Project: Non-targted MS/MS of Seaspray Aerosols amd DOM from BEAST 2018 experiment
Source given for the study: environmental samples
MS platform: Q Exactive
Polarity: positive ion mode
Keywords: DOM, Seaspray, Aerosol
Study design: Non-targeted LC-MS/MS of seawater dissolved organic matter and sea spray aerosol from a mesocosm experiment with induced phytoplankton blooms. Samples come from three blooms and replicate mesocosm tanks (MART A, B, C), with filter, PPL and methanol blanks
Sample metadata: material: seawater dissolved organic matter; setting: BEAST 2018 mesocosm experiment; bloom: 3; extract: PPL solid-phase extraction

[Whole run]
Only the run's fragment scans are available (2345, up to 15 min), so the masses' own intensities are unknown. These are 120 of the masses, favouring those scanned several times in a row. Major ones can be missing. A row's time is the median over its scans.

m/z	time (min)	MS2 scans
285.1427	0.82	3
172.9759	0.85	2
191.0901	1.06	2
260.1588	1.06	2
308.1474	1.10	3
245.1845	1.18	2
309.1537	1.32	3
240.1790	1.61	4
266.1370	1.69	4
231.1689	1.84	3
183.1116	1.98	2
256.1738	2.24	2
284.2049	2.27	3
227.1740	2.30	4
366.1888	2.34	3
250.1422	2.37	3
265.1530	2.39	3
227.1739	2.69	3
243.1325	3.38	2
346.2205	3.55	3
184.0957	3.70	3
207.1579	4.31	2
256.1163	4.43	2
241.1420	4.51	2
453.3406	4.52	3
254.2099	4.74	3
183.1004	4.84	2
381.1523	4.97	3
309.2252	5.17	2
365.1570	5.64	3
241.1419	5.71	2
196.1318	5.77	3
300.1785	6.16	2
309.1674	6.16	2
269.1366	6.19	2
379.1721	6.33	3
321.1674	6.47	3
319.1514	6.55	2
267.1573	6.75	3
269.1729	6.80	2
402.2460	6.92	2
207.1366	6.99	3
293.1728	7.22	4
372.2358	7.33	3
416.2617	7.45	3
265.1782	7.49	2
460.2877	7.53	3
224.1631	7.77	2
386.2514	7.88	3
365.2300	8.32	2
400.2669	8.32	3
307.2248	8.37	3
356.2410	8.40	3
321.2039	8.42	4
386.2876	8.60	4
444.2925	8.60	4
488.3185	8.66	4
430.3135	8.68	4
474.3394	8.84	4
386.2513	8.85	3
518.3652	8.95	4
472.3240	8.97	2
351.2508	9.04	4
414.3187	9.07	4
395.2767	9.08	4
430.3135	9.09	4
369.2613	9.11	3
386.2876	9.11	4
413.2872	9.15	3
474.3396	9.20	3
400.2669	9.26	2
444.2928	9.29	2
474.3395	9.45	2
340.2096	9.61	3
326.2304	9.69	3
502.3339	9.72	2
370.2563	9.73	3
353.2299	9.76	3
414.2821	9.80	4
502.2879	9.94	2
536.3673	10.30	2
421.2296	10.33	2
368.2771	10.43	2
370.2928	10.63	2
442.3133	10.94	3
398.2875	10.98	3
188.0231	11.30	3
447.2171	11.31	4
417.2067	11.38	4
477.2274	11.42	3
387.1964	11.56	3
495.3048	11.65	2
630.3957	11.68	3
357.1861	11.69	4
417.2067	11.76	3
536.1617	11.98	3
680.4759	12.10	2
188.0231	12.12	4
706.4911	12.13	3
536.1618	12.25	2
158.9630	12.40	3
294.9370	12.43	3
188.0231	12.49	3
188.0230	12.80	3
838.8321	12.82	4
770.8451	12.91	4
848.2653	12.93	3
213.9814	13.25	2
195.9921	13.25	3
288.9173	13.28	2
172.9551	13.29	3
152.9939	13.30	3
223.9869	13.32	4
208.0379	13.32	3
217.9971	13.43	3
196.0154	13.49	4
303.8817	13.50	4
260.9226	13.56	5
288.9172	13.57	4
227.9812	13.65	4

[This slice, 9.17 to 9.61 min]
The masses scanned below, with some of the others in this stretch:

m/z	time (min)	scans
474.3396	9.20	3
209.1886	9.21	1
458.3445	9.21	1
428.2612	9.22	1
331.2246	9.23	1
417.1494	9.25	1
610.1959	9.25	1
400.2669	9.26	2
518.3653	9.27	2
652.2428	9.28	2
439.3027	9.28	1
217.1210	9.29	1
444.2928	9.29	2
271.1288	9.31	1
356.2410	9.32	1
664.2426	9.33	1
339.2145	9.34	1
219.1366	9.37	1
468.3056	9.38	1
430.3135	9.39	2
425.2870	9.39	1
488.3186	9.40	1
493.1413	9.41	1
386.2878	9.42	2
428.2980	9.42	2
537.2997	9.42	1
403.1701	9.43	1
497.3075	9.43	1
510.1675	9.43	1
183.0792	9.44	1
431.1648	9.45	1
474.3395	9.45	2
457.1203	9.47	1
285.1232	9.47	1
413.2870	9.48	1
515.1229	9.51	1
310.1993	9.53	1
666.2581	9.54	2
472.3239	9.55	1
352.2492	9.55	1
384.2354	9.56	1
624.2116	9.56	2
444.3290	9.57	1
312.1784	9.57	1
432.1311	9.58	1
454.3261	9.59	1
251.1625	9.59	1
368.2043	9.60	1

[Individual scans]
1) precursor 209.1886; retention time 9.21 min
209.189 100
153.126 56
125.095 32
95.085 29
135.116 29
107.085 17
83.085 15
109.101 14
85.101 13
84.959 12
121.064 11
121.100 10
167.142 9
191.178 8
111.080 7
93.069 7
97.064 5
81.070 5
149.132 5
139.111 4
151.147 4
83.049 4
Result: Ion formula C14H25O+; adduct and structure open.
Annotated peaks: 209.189: C14H25O+ (precursor); 191.178: C14H23+ (loss of H2O); 167.142: C11H19O+ (loss of C3H6); 153.126: C10H17O+ (loss of C4H8); 151.147: C11H19+ (loss of C3H6O); 149.132: C11H17+ (loss of C3H8O); 139.111: C9H15O+ (loss of C5H10); 135.116: C10H15+ (loss of C4H10O); 125.095: C8H13O+ (loss of C6H12); 121.100: C9H13+ (loss of C5H12O); 111.080: C7H11O+ (loss of C7H14); 109.101: C8H13+; 107.085: C8H11+; 97.064: C6H9O+; 95.085: C7H11+; 93.069: C7H9+; 85.101: C6H13+; 83.085: C6H11+; 83.049: C5H7O+; 81.070: C6H9+

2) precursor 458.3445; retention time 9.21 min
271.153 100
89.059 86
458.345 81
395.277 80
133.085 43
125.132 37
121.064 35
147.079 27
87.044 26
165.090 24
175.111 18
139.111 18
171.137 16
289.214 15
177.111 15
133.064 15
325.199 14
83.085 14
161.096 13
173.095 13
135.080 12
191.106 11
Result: C25H48NO6+; most likely C25H44O6 as [M+NH4]+. No structure assigned.
Annotated peaks: 458.345: C25H48NO6+ (precursor); 395.277: C23H39O5+; 271.153: C14H23O5+; 191.106: C12H15O2+; 175.111: C12H15O+; 173.095: C12H13O+; 171.137: C10H19O2+; 165.090: C10H13O2+; 161.096: C11H13O+; 147.079: C10H11O+; 139.111: C9H15O+; 135.080: C9H11O+; 133.064: C9H9O+; 125.132: C9H17+; 121.064: C8H9O+; 87.044: C4H7O2+; 83.085: C6H11+

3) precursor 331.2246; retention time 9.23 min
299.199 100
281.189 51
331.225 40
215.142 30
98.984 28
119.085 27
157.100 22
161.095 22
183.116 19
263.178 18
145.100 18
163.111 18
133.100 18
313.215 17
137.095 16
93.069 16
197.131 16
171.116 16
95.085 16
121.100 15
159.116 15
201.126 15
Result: Ion formula C21H31O3+; adduct and structure open.
Annotated peaks: 331.225: C21H31O3+ (precursor); 313.215: C21H29O2+ (loss of H2O); 299.199: C20H27O2+ (loss of CH4O); 281.189: C20H25O+; 263.178: C20H23+; 215.142: C15H19O+; 201.126: C14H17O+; 197.131: C15H17+; 183.116: C14H15+; 171.116: C13H15+; 163.111: C11H15O+; 161.095: C11H13O+; 159.116: C12H15+; 157.100: C12H13+; 145.100: C11H13+; 137.095: C9H13O+; 133.100: C10H13+; 121.100: C9H13+; 119.085: C9H11+; 95.085: C7H11+; 93.069: C7H9+

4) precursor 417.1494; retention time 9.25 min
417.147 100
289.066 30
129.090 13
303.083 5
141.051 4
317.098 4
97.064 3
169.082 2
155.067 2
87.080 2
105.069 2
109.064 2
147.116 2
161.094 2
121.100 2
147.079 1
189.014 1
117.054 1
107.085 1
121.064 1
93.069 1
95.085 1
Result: C20H26NaO8+; most likely C20H26O8 as [M+Na]+. No structure assigned.
Annotated peaks: 417.147: C20H26NaO8+ (precursor); 317.098: C15H18NaO6+; 303.083: C14H16NaO6+; 289.066: C13H14NaO6+; 189.014: C8H6NaO4+; 169.082: C7H14NaO3+; 161.094: C11H13O+; 155.067: C6H12NaO3+; 147.116: C11H15+; 147.079: C10H11O+; 141.051: C5H10NaO3+; 129.090: C7H13O2+; 121.100: C9H13+; 121.064: C8H9O+; 117.054: C5H9O3+; 109.064: C7H9O+; 107.085: C8H11+; 105.069: C8H9+; 97.064: C6H9O+; 93.069: C7H9+; 87.080: C5H11O+

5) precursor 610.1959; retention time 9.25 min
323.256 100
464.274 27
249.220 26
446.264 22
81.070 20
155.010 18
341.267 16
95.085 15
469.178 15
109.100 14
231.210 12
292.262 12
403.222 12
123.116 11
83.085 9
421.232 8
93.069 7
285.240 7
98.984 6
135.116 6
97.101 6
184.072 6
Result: Losses from the precursor: C2H8NO4P to 469.178. Small ions: 135.116 C10H15+, 123.116 C9H15+, 109.100 C8H13+, 97.101 C7H13+, 95.085 C7H11+, 93.069 C7H9+, 83.085 C6H11+, 81.070 C6H9+.

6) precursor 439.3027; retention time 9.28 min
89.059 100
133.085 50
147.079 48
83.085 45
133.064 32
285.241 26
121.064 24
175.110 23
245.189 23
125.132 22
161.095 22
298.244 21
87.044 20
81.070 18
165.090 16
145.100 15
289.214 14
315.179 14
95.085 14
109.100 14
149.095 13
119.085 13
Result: C25H43O6+; most likely C25H42O6 as [M+H]+. No structure assigned.
Annotated peaks: 289.214: C19H29O2+; 285.241: C17H33O3+; 245.189: C17H25O+; 175.110: C12H15O+; 165.090: C10H13O2+; 161.095: C11H13O+; 149.095: C10H13O+; 147.079: C10H11O+; 145.100: C11H13+; 133.064: C9H9O+; 125.132: C9H17+; 121.064: C8H9O+; 119.085: C9H11+; 109.100: C8H13+; 95.085: C7H11+; 87.044: C4H7O2+; 83.085: C6H11+; 81.070: C6H9+

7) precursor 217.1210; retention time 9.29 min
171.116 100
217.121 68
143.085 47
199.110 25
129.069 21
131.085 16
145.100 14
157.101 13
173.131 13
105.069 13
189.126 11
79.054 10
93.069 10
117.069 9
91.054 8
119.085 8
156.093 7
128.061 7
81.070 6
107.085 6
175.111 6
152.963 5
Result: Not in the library, but it fragments like Dehydrocostus lactone (C=C1C(=O)OC2C1CCC(=C)C1CCC(=C)C12) offset by -14.0157 = -CH2. 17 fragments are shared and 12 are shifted. Likely C14H16O2, observed as [M+H]+. Reads as one CH2 fewer (demethylated form or lower homolog). The formula is firmer than the structure.
Annotated peaks: 217.121: C14H17O2+ (precursor); 199.110: C14H15O+ (loss of H2O); 189.126: C13H17O+ (loss of CO); 173.131: C13H17+ (loss of CO2); 171.116: C13H15+ (loss of CH2O2); 157.101: C12H13+ (loss of C2H4O2); 145.100: C11H13+ (loss of C3H4O2); 143.085: C11H11+ (loss of C3H6O2); 131.085: C10H11+ (loss of C4H6O2); 129.069: C10H9+ (loss of C4H8O2); 119.085: C9H11+ (loss of C5H6O2); 117.069: C9H9+; 107.085: C8H11+; 105.069: C8H9+; 93.069: C7H9+; 91.054: C7H7+; 81.070: C6H9+; 79.054: C6H7+

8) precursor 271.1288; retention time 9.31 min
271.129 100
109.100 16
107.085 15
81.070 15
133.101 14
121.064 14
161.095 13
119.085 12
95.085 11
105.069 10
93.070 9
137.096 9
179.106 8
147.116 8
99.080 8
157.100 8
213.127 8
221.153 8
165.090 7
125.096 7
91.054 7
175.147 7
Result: Ion formula probably C15H20NaO3+.
Annotated peaks: 271.129: C15H20NaO3+ (precursor); 213.127: C15H17O+; 179.106: C11H15O2+ (loss of C4H5NaO); 175.147: C13H19+ (loss of C2HNaO3); 165.090: C10H13O2+; 161.095: C11H13O+; 157.100: C12H13+; 147.116: C11H15+; 137.096: C9H13O+; 133.101: C10H13+; 125.096: C8H13O+; 121.064: C8H9O+; 119.085: C9H11+; 109.100: C8H13+; 107.085: C8H11+; 105.069: C8H9+; 99.080: C6H11O+; 95.085: C7H11+; 93.070: C7H9+; 91.054: C7H7+; 81.070: C6H9+

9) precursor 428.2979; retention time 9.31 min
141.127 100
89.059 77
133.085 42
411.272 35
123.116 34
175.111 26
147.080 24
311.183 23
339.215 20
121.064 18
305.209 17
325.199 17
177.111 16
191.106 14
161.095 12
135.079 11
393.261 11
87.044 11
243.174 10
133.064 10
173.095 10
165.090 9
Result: C23H42NO6+; most likely C23H38O6 as [M+NH4]+. No structure assigned.
Annotated peaks: 411.272: C23H39O6+ (loss of NH3); 393.261: C23H37O5+ (loss of H2O + NH3); 339.215: C19H31O5+ (loss of C4H11NO); 325.199: C18H29O5+; 311.183: C17H27O5+; 191.106: C12H15O2+; 175.111: C12H15O+; 173.095: C12H13O+; 165.090: C10H13O2+; 161.095: C11H13O+; 147.080: C10H11O+; 141.127: C9H17O+; 135.079: C9H11O+; 133.064: C9H9O+; 123.116: C9H15+; 121.064: C8H9O+; 87.044: C4H7O2+

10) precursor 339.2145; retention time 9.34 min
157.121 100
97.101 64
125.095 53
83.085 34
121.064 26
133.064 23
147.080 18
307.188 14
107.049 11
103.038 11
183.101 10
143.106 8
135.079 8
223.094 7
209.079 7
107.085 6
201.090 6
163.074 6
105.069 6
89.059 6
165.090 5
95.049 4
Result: Ion formula C19H31O5+; adduct and structure open.
Annotated peaks: 307.188: C18H27O4+ (loss of CH4O); 223.094: C12H15O4+; 209.079: C11H13O4+; 183.101: C10H15O3+; 165.090: C10H13O2+; 163.074: C10H11O2+; 157.121: C9H17O2+; 147.080: C10H11O+; 143.106: C8H15O2+; 135.079: C9H11O+; 133.064: C9H9O+; 125.095: C8H13O+; 121.064: C8H9O+; 107.085: C8H11+; 107.049: C7H7O+; 105.069: C8H9+; 103.038: C4H7O3+; 97.101: C7H13+; 95.049: C6H7O+; 83.085: C6H11+

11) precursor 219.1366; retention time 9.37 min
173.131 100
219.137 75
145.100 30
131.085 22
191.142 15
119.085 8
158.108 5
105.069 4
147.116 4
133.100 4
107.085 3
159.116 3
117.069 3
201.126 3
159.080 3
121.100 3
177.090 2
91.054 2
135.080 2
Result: Ion formula C14H19O2+; adduct and structure open.
Annotated peaks: 219.137: C14H19O2+ (precursor); 191.142: C13H19O+ (loss of CO); 173.131: C13H17+ (loss of CH2O2); 147.116: C11H15+ (loss of C3H4O2); 145.100: C11H13+ (loss of C3H6O2); 131.085: C10H11+ (loss of C4H8O2); 119.085: C9H11+; 105.069: C8H9+

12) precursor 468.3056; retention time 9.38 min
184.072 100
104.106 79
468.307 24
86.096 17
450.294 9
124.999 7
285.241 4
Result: Fragments are those of a lysophosphatidylcholine. Mass fits LPC 14:0, C22H46NO7P, as [M+H]+. The spectrum gives chain length, not branching or attachment site.
Annotated peaks: 468.307: C22H47NO7P+ (precursor); 450.294: C22H45NO6P+ (loss of H2O); 184.072: C5H15NO4P+; 124.999: C2H6O4P+; 104.106: C5H14NO+; 86.096: C5H12N+

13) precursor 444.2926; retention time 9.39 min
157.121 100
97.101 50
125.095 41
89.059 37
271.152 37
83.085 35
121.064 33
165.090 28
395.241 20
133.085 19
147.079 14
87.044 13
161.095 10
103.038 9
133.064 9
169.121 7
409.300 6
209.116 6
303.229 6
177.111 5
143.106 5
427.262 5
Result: C23H42NO7+; most likely C23H38O7 as [M+NH4]+. No structure assigned.
Annotated peaks: 395.241: C22H35O6+; 271.152: C14H23O5+; 209.116: C12H17O3+; 177.111: C8H17O4+; 169.121: C10H17O2+; 165.090: C10H13O2+; 161.095: C11H13O+; 157.121: C9H17O2+; 147.079: C10H11O+; 143.106: C8H15O2+; 133.085: C6H13O3+; 133.064: C9H9O+; 125.095: C8H13O+; 121.064: C8H9O+; 103.038: C4H7O3+; 97.101: C7H13+; 89.059: C4H9O2+; 87.044: C4H7O2+; 83.085: C6H11+

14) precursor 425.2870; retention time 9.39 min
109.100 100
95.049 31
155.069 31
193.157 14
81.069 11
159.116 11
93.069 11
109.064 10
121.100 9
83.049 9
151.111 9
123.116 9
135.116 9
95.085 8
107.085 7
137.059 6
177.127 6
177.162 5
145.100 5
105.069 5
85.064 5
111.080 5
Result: Ion formula C24H41O6+; adduct and structure open.
Annotated peaks: 193.157: C13H21O+; 177.162: C13H21+; 177.127: C12H17O+; 159.116: C12H15+; 155.069: C8H11O3+; 151.111: C10H15O+; 145.100: C11H13+; 137.059: C8H9O2+; 135.116: C10H15+; 123.116: C9H15+; 121.100: C9H13+; 111.080: C7H11O+; 109.100: C8H13+; 109.064: C7H9O+; 107.085: C8H11+; 105.069: C8H9+; 95.085: C7H11+; 95.049: C6H7O+; 93.069: C7H9+; 85.064: C5H9O+; 83.049: C5H7O+; 81.069: C6H9+

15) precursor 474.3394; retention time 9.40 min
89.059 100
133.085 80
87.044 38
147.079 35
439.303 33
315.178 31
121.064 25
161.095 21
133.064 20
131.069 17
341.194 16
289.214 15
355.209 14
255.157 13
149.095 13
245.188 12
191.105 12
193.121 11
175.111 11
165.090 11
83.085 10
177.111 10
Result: C25H48NO7+; most likely C25H44O7 as [M+NH4]+. No structure assigned.
Annotated peaks: 439.303: C25H43O6+ (loss of H2O + NH3); 315.178: C16H27O6+; 255.157: C14H23O4+; 245.188: C17H25O+; 193.121: C12H17O2+; 191.105: C12H15O2+; 175.111: C12H15O+; 165.090: C10H13O2+; 161.095: C11H13O+; 149.095: C10H13O+; 147.079: C10H11O+; 133.064: C9H9O+; 131.069: C6H11O3+; 121.064: C8H9O+; 87.044: C4H7O2+; 83.085: C6H11+

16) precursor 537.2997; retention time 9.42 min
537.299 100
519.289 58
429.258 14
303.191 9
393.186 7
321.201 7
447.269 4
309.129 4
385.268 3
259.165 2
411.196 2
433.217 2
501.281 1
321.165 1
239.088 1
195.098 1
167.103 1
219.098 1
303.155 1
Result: C27H46NaO9+; most likely C27H46O9 as [M+Na]+. No structure assigned.
Annotated peaks: 537.299: C27H46NaO9+ (precursor); 519.289: C27H44NaO8+ (loss of H2O); 447.269: C24H40NaO6+ (loss of C3H6O3); 429.258: C24H38NaO5+; 393.186: C19H30NaO7+; 309.129: C14H22NaO6+; 303.191: C17H28NaO3+

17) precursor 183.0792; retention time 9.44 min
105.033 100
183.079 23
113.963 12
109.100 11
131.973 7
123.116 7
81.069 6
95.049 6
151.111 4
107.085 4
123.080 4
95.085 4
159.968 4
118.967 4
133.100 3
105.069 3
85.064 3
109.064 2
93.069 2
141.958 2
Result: [M+H]+ of C13H10O, probably Benzophenone, O=C(c1ccccc1)c1ccccc1.
Annotated peaks: 183.079: C13H11O+ (precursor); 105.033: C7H5O+ benzoyl; 95.049: C6H7O+ (loss of C7H4)
Structure candidates for C13H10O [M+H]+, most likely first: Benzophenone, O=C(c1ccccc1)c1ccccc1 0.84; none of these 0.16

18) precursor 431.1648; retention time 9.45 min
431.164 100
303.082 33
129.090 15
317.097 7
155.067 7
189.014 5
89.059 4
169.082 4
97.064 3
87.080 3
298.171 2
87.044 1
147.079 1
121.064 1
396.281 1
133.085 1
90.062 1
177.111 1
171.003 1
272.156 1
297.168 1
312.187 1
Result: C21H28NaO8+; most likely C21H28O8 as [M+Na]+. No structure assigned. Likely class: Carboxylic acids and derivatives.
Annotated peaks: 431.164: C21H28NaO8+ (precursor); 317.097: C15H18NaO6+; 303.082: C14H16NaO6+; 189.014: C8H6NaO4+; 169.082: C7H14NaO3+; 155.067: C6H12NaO3+; 129.090: C7H13O2+; 97.064: C6H9O+; 89.059: C4H9O2+; 87.080: C5H11O+; 87.044: C4H7O2+

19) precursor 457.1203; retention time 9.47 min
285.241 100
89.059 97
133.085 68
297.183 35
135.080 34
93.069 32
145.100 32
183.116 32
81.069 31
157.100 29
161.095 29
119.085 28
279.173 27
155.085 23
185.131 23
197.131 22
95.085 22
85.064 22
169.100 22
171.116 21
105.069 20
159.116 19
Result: Small ions: 171.116 C13H15+, 169.100 C13H13+, 159.116 C12H15+, 157.100 C12H13+, 155.085 C12H11+, 145.100 C11H13+, 135.080 C9H11O+, 133.085 C6H13O3+, 119.085 C9H11+, 105.069 C8H9+, 95.085 C7H11+, 93.069 C7H9+, 89.059 C4H9O2+, 85.064 C5H9O+, 81.069 C6H9+.

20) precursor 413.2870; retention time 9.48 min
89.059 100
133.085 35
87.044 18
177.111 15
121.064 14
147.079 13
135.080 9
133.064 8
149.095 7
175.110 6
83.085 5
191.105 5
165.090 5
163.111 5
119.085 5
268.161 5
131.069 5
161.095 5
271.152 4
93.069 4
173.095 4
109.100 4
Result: C23H41O6+; most likely C23H40O6 as [M+H]+. No structure assigned.
Annotated peaks: 271.152: C14H23O5+; 191.105: C12H15O2+; 175.110: C12H15O+; 165.090: C10H13O2+; 163.111: C11H15O+; 161.095: C11H13O+; 149.095: C10H13O+; 147.079: C10H11O+; 135.080: C9H11O+; 133.064: C9H9O+; 131.069: C6H11O3+; 121.064: C8H9O+; 119.085: C9H11+; 87.044: C4H7O2+; 83.085: C6H11+

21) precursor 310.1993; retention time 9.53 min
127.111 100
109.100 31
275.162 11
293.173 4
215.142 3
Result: Ion formula C17H28NO4+; adduct and structure open.
Annotated peaks: 275.162: C17H23O3+ (loss of H2O + NH3); 127.111: C8H15O+; 109.100: C8H13+

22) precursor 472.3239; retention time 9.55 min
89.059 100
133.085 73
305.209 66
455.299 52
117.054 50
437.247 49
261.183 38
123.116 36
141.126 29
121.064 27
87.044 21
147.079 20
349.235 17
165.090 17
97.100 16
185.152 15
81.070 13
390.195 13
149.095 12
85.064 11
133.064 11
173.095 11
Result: C25H46NO7+; most likely C25H42O7 as [M+NH4]+. No structure assigned.
Annotated peaks: 455.299: C25H43O7+ (loss of NH3); 185.152: C11H21O2+; 173.095: C12H13O+; 165.090: C10H13O2+; 149.095: C10H13O+; 147.079: C10H11O+; 141.126: C9H17O+; 133.064: C9H9O+; 123.116: C9H15+; 121.064: C8H9O+; 117.054: C5H9O3+; 97.100: C7H13+; 87.044: C4H7O2+; 85.064: C5H9O+; 81.070: C6H9+

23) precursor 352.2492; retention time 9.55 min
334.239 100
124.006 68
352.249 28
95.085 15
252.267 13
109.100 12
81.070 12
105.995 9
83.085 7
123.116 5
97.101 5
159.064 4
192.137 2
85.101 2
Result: C17H38NO4S+; most likely C17H37NO4S as [M+H]+. No structure assigned. Likely class: Organic sulfonic acids and derivatives.
Annotated peaks: 352.249: C17H38NO4S+ (precursor); 334.239: C17H36NO3S+ (loss of H2O); 252.267: C17H34N+; 124.006: C2H6NO3S+; 123.116: C9H15+; 109.100: C8H13+; 105.995: C2H4NO2S+; 97.101: C7H13+; 95.085: C7H11+; 83.085: C6H11+; 81.070: C6H9+

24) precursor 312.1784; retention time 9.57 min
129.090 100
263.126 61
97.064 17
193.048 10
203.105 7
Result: C16H26NO5+; most likely C16H22O5 as [M+NH4]+. No structure assigned.
Annotated peaks: 263.126: C15H19O4+; 203.105: C13H15O2+; 129.090: C7H13O2+; 97.064: C6H9O+
Structure candidates for C16H22O5 [M+NH4]+, most likely first: COC(=O)CCC(C)(C)c1ccc(OCC(=O)OC)cc1 0.18; methyl 6-[4-(2-methoxy-2-oxoethyl)phenoxy]hexanoate, COC(=O)CCCCCOc1ccc(CC(=O)OC)cc1 0.04; none of these 0.78

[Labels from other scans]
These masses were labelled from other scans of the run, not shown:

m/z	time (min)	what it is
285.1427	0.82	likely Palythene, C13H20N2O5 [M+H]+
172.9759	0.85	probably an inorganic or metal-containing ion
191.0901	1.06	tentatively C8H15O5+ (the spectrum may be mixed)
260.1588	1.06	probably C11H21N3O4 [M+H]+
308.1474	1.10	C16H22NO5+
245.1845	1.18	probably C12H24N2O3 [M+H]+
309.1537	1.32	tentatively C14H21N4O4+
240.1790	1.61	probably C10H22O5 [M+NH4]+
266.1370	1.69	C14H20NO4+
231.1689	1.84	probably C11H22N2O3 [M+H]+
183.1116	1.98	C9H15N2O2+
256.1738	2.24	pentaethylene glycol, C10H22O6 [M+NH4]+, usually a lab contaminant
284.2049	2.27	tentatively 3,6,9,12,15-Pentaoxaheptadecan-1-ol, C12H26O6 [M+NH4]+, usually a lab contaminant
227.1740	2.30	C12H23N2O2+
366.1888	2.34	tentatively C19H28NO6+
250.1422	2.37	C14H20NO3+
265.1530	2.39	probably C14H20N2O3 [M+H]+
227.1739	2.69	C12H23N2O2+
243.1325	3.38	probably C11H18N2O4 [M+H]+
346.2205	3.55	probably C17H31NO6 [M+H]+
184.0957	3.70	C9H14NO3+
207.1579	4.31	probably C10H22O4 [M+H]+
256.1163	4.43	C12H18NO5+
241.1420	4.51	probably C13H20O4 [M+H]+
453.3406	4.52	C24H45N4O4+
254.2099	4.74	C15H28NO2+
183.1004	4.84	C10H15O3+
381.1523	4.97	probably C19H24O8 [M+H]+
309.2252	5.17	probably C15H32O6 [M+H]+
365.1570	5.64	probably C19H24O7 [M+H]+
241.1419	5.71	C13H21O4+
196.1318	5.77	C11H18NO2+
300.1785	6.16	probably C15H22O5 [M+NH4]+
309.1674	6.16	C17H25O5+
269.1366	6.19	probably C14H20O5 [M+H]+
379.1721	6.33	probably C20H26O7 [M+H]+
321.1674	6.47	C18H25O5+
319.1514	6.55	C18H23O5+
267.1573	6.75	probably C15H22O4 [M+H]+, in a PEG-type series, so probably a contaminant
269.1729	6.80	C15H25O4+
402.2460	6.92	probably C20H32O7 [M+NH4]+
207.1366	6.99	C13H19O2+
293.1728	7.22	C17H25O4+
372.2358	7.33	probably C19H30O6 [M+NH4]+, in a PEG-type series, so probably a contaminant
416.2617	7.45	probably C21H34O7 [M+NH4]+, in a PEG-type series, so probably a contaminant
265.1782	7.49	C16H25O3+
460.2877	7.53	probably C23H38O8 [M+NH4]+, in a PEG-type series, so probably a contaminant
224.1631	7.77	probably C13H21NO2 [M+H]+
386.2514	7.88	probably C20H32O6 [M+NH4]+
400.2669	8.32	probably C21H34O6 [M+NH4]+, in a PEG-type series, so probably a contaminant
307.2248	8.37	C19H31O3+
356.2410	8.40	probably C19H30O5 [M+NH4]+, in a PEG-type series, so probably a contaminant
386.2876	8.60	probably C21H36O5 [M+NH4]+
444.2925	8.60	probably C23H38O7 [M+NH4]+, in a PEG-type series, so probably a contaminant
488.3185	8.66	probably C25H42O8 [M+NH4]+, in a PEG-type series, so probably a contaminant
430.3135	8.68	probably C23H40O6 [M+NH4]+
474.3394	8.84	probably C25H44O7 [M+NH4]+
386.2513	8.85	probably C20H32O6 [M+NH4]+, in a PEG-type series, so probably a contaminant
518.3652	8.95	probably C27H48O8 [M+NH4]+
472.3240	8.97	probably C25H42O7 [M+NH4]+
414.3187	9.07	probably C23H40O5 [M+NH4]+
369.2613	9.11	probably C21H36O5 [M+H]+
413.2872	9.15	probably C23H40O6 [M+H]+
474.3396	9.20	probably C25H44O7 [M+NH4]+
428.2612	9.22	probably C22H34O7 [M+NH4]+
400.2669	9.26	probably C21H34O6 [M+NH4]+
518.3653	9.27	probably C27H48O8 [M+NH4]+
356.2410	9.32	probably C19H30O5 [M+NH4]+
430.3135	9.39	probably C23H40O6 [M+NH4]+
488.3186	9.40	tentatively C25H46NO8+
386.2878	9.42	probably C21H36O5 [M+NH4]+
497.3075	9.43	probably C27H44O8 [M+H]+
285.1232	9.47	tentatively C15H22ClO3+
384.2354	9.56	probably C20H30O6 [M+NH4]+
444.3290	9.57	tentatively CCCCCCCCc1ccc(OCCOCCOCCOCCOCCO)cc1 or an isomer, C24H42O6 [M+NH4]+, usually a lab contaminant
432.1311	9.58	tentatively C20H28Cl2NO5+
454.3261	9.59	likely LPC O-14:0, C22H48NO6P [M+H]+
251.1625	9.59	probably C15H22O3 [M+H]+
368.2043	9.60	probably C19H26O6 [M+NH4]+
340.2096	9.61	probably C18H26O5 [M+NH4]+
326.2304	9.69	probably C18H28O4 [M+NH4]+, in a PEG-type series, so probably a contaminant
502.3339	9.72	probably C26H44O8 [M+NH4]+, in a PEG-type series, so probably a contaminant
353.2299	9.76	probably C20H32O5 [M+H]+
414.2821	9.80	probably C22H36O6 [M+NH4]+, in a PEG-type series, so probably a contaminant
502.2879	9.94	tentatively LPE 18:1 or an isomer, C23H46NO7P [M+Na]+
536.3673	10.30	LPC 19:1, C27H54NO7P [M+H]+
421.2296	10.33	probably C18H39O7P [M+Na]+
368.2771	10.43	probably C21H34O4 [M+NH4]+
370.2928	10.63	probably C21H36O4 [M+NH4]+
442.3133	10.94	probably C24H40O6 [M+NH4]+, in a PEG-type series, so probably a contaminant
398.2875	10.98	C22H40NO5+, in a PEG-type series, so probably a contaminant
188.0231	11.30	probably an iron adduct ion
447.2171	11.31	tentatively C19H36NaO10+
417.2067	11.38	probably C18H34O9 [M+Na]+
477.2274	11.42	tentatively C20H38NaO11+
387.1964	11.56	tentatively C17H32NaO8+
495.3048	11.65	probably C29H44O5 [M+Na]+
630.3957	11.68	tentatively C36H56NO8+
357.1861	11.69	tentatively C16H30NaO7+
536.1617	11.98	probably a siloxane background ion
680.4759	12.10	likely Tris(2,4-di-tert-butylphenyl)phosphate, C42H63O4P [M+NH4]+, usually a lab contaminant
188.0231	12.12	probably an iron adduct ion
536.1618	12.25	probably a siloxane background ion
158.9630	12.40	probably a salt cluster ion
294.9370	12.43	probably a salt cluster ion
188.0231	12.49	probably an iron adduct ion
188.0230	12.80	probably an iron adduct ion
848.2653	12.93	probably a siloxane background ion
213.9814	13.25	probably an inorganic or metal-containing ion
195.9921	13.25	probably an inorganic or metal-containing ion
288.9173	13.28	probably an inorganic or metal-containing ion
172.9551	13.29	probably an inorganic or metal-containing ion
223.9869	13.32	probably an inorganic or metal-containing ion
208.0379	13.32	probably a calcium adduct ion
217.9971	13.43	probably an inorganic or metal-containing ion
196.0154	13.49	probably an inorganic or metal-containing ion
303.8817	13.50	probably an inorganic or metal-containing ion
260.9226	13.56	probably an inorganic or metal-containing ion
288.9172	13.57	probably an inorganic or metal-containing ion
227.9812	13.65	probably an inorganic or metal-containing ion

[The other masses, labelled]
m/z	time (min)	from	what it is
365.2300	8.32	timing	probably [M+H-H2O]+ of the molecule that gives 400.2669 (C21H34O6), in a PEG-type series, so probably a contaminant
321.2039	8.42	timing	probably [M+H-H2O]+ of the molecule that gives 356.2410 (C19H30O5), in a PEG-type series, so probably a contaminant
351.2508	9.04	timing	probably [M+H-H2O]+ of the molecule that gives 369.2613 (C21H36O5)
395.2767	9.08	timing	probably [M+H-H2O]+ of the molecule that gives 413.2872 (C23H40O6)
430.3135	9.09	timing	probably [M+NH4]+ of the molecule that gives 413.2872 (C23H40O6)
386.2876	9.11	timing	probably [M+NH4]+ of the molecule that gives 369.2613 (C21H36O5)
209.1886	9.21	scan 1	C14H25O+
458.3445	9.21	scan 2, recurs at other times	probably C25H44O6 [M+NH4]+ (perhaps background, or a peak's tail)
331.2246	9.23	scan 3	C21H31O3+
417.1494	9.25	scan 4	probably C20H26O8 [M+Na]+
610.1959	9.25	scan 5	unlabelled
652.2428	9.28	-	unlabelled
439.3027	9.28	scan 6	probably C25H42O6 [M+H]+
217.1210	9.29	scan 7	probably C14H16O2 [M+H]+
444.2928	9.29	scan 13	probably C23H38O7 [M+NH4]+
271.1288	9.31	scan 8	tentatively C15H20NaO3+
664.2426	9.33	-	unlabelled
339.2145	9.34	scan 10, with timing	probably [M+H]+ of the molecule that gives 356.2410 (C19H30O5)
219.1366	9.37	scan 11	C14H19O2+
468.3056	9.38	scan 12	LPC 14:0, C22H46NO7P [M+H]+
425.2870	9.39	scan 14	C24H41O6+
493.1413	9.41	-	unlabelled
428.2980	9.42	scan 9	probably C23H38O6 [M+NH4]+
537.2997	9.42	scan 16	probably C27H46O9 [M+Na]+
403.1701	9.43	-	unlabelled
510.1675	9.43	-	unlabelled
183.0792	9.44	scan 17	likely Benzophenone, C13H10O [M+H]+, usually a lab contaminant
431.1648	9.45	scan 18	probably C21H28O8 [M+Na]+
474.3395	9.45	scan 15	probably C25H44O7 [M+NH4]+
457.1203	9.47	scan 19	unlabelled
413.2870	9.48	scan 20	probably C23H40O6 [M+H]+
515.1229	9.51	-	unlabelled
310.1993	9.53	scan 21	C17H28NO4+
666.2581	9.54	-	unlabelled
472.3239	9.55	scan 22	probably C25H42O7 [M+NH4]+
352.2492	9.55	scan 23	probably C17H37NO4S [M+H]+
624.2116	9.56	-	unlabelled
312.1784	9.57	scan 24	probably C16H22O5 [M+NH4]+
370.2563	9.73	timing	probably [M+NH4]+ of the molecule that gives 353.2299 (C20H32O5)
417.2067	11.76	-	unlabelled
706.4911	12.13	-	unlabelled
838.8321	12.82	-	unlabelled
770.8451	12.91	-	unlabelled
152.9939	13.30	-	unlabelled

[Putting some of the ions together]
- At 8.32 min, 2 masses probably come from one molecule, C21H34O6, in a PEG-type series, so probably a contaminant: 400.2669 [M+NH4]+ and 365.2300 [M+H-H2O]+.
- At 8.40 min, 2 masses probably come from one molecule, C19H30O5, in a PEG-type series, so probably a contaminant: 356.2410 [M+NH4]+ and 321.2039 [M+H-H2O]+.
- At 9.11 min, 3 masses probably come from one molecule, C21H36O5: 369.2613 [M+H]+, 386.2876 [M+NH4]+ and 351.2508 [M+H-H2O]+.
- At 9.15 min, 3 masses probably come from one molecule, C23H40O6: 413.2872 [M+H]+, 430.3135 [M+NH4]+ and 395.2767 [M+H-H2O]+.
- At 9.32 min, 2 masses probably come from one molecule, C19H30O5: 356.2410 [M+NH4]+ and 339.2145 [M+H]+.
- At 9.76 min, 2 masses probably come from one molecule, C20H32O5: 353.2299 [M+H]+ and 370.2563 [M+NH4]+.